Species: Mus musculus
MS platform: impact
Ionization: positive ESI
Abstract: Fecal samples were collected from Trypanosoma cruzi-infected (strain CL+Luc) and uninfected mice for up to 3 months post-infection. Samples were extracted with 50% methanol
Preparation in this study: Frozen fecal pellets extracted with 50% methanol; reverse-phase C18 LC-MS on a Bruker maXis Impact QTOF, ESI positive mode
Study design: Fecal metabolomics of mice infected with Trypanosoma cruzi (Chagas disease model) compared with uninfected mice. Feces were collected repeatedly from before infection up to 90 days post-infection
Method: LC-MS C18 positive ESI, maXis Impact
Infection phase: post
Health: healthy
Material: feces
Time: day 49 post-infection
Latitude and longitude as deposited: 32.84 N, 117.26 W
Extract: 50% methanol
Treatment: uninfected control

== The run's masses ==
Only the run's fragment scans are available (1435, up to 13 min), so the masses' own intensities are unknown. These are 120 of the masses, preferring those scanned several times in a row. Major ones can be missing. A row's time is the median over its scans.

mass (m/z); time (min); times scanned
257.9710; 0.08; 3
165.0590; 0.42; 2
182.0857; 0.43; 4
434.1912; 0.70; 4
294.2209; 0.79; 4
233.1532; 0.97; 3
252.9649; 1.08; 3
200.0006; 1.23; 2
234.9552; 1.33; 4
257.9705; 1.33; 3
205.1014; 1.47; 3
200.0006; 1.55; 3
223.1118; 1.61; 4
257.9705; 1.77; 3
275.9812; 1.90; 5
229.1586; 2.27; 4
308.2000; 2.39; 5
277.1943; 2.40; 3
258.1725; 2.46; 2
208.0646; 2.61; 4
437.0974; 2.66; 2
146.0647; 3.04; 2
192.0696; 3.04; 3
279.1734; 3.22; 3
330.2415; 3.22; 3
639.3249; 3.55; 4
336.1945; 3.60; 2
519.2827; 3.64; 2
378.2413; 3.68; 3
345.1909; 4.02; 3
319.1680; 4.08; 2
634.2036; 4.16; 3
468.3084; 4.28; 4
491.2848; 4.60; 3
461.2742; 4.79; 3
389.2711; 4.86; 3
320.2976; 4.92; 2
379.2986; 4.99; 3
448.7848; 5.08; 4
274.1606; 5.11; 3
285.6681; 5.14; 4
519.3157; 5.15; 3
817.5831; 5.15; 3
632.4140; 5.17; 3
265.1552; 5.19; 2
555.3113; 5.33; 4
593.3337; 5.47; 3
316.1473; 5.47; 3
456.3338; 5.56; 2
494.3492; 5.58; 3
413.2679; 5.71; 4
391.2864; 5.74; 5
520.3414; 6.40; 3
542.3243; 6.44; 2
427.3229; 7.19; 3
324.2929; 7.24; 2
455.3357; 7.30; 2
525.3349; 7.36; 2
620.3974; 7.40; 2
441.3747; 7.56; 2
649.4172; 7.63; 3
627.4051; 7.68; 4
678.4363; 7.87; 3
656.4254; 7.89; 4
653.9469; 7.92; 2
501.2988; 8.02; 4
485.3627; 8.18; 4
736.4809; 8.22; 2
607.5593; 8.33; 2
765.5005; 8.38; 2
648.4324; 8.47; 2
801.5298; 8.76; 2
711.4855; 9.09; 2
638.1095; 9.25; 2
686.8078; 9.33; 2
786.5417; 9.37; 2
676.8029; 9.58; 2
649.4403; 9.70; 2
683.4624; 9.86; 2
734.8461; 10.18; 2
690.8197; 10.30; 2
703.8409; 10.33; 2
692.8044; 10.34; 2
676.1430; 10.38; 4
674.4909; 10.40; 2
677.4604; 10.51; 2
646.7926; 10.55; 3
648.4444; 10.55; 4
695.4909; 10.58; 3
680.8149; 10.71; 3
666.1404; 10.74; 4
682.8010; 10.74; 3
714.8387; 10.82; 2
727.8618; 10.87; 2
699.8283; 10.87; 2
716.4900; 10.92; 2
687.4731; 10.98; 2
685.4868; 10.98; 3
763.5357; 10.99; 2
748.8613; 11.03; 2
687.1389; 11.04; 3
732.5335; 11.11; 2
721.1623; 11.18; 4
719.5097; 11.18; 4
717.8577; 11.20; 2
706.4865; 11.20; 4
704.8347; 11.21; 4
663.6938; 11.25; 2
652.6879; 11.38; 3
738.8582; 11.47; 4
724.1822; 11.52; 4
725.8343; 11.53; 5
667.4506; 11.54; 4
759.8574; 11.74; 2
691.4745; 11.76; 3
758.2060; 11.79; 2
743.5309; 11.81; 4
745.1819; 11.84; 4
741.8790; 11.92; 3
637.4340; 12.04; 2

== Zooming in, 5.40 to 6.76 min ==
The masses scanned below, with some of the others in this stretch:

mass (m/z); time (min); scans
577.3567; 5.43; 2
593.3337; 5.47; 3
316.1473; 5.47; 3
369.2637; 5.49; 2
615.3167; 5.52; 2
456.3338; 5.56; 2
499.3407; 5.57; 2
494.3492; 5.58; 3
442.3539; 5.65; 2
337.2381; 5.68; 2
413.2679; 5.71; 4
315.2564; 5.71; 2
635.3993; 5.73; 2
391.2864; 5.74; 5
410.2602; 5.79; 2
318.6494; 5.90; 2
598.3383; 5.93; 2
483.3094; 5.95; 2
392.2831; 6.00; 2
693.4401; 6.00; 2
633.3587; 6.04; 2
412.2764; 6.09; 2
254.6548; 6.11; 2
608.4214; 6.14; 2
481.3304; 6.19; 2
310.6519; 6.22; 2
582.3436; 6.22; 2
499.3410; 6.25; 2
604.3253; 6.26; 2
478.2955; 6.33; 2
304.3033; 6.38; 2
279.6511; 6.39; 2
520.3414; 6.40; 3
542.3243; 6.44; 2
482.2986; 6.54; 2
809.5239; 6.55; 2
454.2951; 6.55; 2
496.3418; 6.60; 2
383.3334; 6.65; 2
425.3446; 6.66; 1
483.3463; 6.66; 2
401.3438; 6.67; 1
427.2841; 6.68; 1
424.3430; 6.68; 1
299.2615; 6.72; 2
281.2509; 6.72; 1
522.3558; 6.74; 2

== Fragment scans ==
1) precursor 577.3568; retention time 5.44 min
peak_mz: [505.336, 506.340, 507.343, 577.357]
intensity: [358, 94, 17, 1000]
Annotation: C27H54NaO11+; most likely C27H54O11 as [M+Na]+. No structure assigned. Class: Organooxygen compounds. Another ion of the same compound would help confirm this.

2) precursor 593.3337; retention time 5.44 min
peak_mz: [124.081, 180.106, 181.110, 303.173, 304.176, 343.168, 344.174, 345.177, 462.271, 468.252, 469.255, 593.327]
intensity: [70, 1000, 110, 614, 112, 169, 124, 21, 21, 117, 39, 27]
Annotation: Appears at about the same time as scan 1, and the two masses fit one molecule, C27H54O11, as [M+Na]+ there and [M+K]+ here. From this scan alone: Ion formula C33H45N4O6+; adduct and structure open.

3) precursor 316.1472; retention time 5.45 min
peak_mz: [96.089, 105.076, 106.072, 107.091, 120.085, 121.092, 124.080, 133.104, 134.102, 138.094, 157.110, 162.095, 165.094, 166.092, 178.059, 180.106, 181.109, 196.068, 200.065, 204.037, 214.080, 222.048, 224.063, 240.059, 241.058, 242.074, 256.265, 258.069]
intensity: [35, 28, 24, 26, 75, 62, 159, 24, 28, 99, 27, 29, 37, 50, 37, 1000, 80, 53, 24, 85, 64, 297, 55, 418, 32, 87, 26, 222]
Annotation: Likely calcium adduct ion: CaC13H26NO5+.

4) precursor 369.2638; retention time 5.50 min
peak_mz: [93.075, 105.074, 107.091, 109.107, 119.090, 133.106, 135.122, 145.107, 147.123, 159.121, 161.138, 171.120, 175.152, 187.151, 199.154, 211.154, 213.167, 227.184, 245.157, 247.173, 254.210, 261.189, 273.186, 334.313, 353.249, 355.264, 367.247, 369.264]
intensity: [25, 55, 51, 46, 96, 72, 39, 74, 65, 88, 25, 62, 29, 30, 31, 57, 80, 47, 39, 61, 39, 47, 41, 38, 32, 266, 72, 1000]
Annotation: Ion formula probably C21H37O5+. Another ion of the same compound would help confirm this.

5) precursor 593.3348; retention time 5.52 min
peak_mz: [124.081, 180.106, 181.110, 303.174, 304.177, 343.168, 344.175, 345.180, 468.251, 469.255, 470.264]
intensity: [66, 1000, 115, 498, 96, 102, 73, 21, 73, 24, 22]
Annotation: Appears at about the same time as scan 1, and the two masses fit one molecule, C27H54O11, as [M+Na]+ there and [M+K]+ here. From this scan alone: Ion formula C33H45N4O6+; adduct and structure open.

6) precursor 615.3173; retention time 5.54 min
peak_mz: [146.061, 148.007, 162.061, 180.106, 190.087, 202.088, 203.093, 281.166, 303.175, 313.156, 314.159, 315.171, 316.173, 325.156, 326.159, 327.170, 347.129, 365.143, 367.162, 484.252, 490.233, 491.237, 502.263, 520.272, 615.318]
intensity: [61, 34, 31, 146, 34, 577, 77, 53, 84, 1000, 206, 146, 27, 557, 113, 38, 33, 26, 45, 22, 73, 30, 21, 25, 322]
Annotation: [M+Na]+ of C33H44N4O6; best candidate, uncertain: Urobilinogen, CCC1=C(C)C(Cc2[nH]c(Cc3[nH]c(CC4NC(=O)C(C)=C4CC)c(C)c3CCC(=O)O)c(CCC(=O)O)c2C)NC1=O. Class: Tetrapyrroles and derivatives.
Candidates for C33H44N4O6 [M+Na]+, with the chance of each: Urobilinogen, CCC1=C(C)C(Cc2[nH]c(Cc3[nH]c(CC4NC(=O)C(C)=C4CC)c(C)c3CCC(=O)O)c(CCC(=O)O)c2C)NC1=O: 56%; CCC1=C(C)C(Cc2[nH]c(Cc3[nH]c(CC4NC(=O)C(CC)=C4C)c(C)c3CCC(=O)O)c(CCC(=O)O)c2C)NC1=O: 16%; something else: 28%
Peak assignments: m/z 615.318 precursor; m/z 202.088 C12H12NO2+; m/z 146.061 C9H8NO+

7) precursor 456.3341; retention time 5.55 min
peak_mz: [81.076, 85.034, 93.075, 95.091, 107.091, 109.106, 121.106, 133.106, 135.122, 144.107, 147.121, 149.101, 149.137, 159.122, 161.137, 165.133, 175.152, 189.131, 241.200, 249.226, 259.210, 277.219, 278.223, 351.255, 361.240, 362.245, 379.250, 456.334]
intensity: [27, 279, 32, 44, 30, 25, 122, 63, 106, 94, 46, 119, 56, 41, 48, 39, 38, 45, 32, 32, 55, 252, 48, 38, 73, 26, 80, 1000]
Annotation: Ion formula probably C25H46NO6+.

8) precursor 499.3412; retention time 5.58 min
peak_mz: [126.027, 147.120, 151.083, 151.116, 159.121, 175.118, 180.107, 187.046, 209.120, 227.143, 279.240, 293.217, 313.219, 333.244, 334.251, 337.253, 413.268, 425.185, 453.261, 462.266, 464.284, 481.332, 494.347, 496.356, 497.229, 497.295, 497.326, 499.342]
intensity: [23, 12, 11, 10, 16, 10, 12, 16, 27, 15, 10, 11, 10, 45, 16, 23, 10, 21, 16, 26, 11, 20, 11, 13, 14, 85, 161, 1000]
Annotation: Ion formula probably C29H48NaO5+. This scan alone may not settle the call.

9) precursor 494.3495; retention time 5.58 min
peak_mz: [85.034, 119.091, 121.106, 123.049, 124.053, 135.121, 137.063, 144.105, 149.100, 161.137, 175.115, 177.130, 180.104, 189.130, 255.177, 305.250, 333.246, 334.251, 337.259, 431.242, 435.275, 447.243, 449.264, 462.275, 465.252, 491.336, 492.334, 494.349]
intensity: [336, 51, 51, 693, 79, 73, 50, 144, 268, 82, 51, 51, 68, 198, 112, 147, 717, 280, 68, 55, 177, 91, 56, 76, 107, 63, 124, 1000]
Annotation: Ion formula probably C28H48NO6+.

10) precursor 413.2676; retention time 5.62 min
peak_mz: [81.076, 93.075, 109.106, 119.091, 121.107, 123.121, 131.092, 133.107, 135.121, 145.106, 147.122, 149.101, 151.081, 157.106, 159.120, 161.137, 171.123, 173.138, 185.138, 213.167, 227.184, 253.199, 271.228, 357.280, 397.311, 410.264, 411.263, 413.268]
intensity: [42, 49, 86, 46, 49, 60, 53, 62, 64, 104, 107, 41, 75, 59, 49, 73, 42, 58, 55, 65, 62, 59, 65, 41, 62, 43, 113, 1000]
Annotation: Ion formula probably C24H38NaO4+.

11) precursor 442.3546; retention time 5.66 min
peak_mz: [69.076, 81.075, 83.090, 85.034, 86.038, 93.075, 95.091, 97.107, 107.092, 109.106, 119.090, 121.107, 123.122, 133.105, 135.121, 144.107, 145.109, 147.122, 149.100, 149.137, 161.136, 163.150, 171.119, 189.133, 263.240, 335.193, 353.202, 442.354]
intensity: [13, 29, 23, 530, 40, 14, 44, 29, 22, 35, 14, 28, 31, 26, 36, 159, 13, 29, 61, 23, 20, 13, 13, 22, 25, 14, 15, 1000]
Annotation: Ion formula probably C25H48NO5+.

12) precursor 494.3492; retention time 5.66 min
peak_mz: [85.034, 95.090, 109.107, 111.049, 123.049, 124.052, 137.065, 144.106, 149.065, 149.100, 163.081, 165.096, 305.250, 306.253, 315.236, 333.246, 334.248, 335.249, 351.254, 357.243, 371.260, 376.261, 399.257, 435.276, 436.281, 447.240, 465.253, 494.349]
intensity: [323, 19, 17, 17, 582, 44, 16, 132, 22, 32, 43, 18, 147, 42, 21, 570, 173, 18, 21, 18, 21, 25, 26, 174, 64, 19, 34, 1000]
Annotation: Ion formula probably C28H48NO6+. This scan alone may not settle the call.

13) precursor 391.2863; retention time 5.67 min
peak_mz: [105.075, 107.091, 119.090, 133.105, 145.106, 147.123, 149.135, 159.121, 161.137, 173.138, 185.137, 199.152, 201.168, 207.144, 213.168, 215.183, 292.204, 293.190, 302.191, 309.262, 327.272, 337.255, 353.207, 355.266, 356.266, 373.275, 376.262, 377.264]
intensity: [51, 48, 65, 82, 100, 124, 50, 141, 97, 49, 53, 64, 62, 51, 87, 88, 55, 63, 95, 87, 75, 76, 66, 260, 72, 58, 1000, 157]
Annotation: Ion formula C24H39O4+; adduct and structure open. This scan alone may not settle the call.
Candidates for C24H38O4 [M+H]+, with the chance of each: 7alpha-hydroxy-3-oxo-5beta-cholan-24-oate, CC(CCC(=O)O)C1CCC2C3C(O)CC4CC(=O)CCC4(C)C3CCC12C: 10%; 12alpha-hydroxy-3-oxo-5beta-cholan-24-oate, CC(CCC(=O)O)C1CCC2C3CCC4CC(=O)CCC4(C)C3CC(O)C12C: 5%; 3a,7k-chenodeoxy-cholic-acid, CC(CCC(=O)O)C1CCC2C3C(=O)CC4CC(O)CCC4(C)C3CCC12C: 3%; something else: 82%
Peak assignments: m/z 373.275 C24H37O3+ (H2O lost); m/z 355.266 C24H35O2+ (2 H2O lost); m/z 337.255 C24H33O+ (3 H2O lost); m/z 327.272 C23H35O+ (CH2O2 + H2O lost); m/z 309.262 C23H33+; m/z 293.190 C21H25O+; m/z 149.135 C11H17+

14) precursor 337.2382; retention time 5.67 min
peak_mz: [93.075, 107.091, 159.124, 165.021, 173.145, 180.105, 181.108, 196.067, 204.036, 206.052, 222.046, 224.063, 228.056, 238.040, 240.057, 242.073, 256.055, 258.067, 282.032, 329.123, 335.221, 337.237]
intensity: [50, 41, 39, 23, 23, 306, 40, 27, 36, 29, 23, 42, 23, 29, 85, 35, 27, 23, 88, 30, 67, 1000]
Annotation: Ion formula probably C20H33O4+. This scan alone may not settle the call.

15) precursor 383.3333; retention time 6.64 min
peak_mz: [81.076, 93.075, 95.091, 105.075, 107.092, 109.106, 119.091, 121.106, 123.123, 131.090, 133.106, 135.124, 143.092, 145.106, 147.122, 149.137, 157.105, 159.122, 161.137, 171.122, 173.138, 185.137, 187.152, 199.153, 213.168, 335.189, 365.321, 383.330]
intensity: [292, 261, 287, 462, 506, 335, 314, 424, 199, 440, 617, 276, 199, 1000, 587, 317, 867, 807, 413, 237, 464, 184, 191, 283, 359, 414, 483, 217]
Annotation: Ion formula C27H43O+; adduct and structure open. Some main peaks are unassigned, so the spectrum may be mixed.

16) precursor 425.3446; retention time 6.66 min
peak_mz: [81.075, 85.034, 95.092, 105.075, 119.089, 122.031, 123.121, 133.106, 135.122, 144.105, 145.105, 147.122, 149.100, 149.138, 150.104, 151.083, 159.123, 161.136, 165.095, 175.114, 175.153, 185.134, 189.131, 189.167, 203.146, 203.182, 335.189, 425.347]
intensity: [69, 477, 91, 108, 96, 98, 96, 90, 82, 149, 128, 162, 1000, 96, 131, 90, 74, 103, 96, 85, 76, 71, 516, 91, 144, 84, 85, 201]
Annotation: Ion formula probably C29H45O2+. Some main peaks are unassigned, so the spectrum may be mixed.

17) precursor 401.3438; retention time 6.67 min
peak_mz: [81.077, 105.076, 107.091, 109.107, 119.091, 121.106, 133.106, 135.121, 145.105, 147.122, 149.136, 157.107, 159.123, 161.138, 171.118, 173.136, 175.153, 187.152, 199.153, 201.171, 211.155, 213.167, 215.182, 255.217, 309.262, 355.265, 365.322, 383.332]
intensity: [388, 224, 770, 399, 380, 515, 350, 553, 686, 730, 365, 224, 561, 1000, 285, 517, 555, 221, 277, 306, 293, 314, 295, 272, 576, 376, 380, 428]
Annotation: Ion formula C27H45O2+; adduct and structure open. Some main peaks are unassigned, so the spectrum may be mixed.

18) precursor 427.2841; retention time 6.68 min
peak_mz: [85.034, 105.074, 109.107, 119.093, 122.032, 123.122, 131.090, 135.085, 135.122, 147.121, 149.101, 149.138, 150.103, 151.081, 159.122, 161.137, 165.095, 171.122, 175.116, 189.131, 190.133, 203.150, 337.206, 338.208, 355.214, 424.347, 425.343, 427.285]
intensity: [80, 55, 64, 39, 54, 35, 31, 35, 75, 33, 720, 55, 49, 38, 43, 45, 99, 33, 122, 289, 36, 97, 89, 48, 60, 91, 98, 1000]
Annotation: Ion formula probably C25H40NaO4+. Another ion of the same compound would help confirm this. Some main peaks are unassigned, so the spectrum may be mixed.

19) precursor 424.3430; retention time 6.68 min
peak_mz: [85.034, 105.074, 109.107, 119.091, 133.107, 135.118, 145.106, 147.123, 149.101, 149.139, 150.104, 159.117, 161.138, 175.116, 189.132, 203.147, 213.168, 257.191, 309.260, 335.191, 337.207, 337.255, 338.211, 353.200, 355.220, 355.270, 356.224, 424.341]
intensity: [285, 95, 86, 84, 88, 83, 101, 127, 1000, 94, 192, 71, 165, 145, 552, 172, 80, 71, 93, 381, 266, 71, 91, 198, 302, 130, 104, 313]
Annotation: Ion formula probably C25H46NO4+. This scan alone may not settle the call. Some main peaks are unassigned, so the spectrum may be mixed.

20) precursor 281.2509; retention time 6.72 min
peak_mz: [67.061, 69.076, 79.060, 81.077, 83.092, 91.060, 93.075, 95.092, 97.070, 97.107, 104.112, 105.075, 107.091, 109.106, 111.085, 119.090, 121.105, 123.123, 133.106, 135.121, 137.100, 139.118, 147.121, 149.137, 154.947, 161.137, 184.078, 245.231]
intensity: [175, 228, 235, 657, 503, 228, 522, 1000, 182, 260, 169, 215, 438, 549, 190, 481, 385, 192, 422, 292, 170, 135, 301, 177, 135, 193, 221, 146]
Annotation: Ion formula C18H33O2+; adduct and structure open. Some main peaks are unassigned, so the spectrum may be mixed.

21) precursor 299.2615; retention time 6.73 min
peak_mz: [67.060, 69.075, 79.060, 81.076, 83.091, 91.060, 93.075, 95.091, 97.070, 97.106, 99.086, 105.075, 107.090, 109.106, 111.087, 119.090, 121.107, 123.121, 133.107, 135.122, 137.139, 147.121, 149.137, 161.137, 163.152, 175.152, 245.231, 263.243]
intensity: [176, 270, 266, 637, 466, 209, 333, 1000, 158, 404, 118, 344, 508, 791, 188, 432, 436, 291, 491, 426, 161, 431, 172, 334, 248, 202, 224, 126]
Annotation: Ion formula probably C18H35O3+. This scan alone may not settle the call. Some main peaks are unassigned, so the spectrum may be mixed.

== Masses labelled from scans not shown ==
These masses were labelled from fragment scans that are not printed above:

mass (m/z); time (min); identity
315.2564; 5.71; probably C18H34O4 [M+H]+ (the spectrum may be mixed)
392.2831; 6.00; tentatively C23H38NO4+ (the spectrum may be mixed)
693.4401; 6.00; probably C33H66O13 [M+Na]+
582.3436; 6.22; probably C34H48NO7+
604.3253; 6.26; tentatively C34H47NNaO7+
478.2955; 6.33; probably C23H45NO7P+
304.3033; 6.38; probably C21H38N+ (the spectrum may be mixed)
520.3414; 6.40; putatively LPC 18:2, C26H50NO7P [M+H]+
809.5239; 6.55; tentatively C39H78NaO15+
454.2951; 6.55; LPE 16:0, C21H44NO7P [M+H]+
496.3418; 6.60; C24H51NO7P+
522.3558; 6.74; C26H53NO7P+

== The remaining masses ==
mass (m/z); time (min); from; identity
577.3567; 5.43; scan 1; probably C27H54O11 [M+Na]+
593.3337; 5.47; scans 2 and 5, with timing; probably [M+H]+ of the molecule that gives 615.3167 (tentatively Urobilinogen)
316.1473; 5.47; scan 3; probably a calcium adduct ion
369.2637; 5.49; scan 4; tentatively C21H37O5+
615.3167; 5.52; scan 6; tentatively Urobilinogen, C33H44N4O6 [M+Na]+
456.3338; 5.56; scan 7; tentatively C25H46NO6+
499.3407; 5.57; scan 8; tentatively C29H48NaO5+
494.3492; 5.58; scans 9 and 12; tentatively C28H48NO6+
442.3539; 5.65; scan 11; tentatively C25H48NO5+
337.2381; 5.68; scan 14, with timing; tentatively C20H33O4+, though it may just be [M+Na]+ of the molecule that gives 315.2564 (C18H34O4)
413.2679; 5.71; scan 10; tentatively C24H38NaO4+
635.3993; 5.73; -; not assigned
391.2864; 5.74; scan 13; probably C24H39O4+
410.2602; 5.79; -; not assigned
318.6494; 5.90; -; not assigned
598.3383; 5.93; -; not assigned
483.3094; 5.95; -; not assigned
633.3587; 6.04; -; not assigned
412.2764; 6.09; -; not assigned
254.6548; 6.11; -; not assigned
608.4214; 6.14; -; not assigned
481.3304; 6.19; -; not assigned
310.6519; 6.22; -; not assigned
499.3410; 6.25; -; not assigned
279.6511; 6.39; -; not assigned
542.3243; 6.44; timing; probably [M+Na]+ of the molecule that gives 520.3414 (putatively LPC 18:2)
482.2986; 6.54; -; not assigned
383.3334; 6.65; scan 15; probably C27H43O+ (the spectrum may be mixed)
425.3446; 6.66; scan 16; tentatively C29H45O2+ (the spectrum may be mixed)
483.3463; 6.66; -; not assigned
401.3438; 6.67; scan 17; probably C27H45O2+ (the spectrum may be mixed)
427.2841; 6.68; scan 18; tentatively C25H40NaO4+ (the spectrum may be mixed)
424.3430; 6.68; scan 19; tentatively C25H46NO4+ (the spectrum may be mixed)
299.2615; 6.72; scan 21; tentatively C18H35O3+ (the spectrum may be mixed)
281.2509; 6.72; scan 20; probably C18H33O2+ (the spectrum may be mixed)

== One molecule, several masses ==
- At 5.52 min, 2 masses probably come from one molecule, tentatively Urobilinogen (C33H44N4O6): 615.3167 [M+Na]+ and 593.3337 [M+H]+.
- At 6.40 min, 2 masses probably come from one molecule, putatively LPC 18:2 (C26H50NO7P): 520.3414 [M+H]+ and 542.3243 [M+Na]+.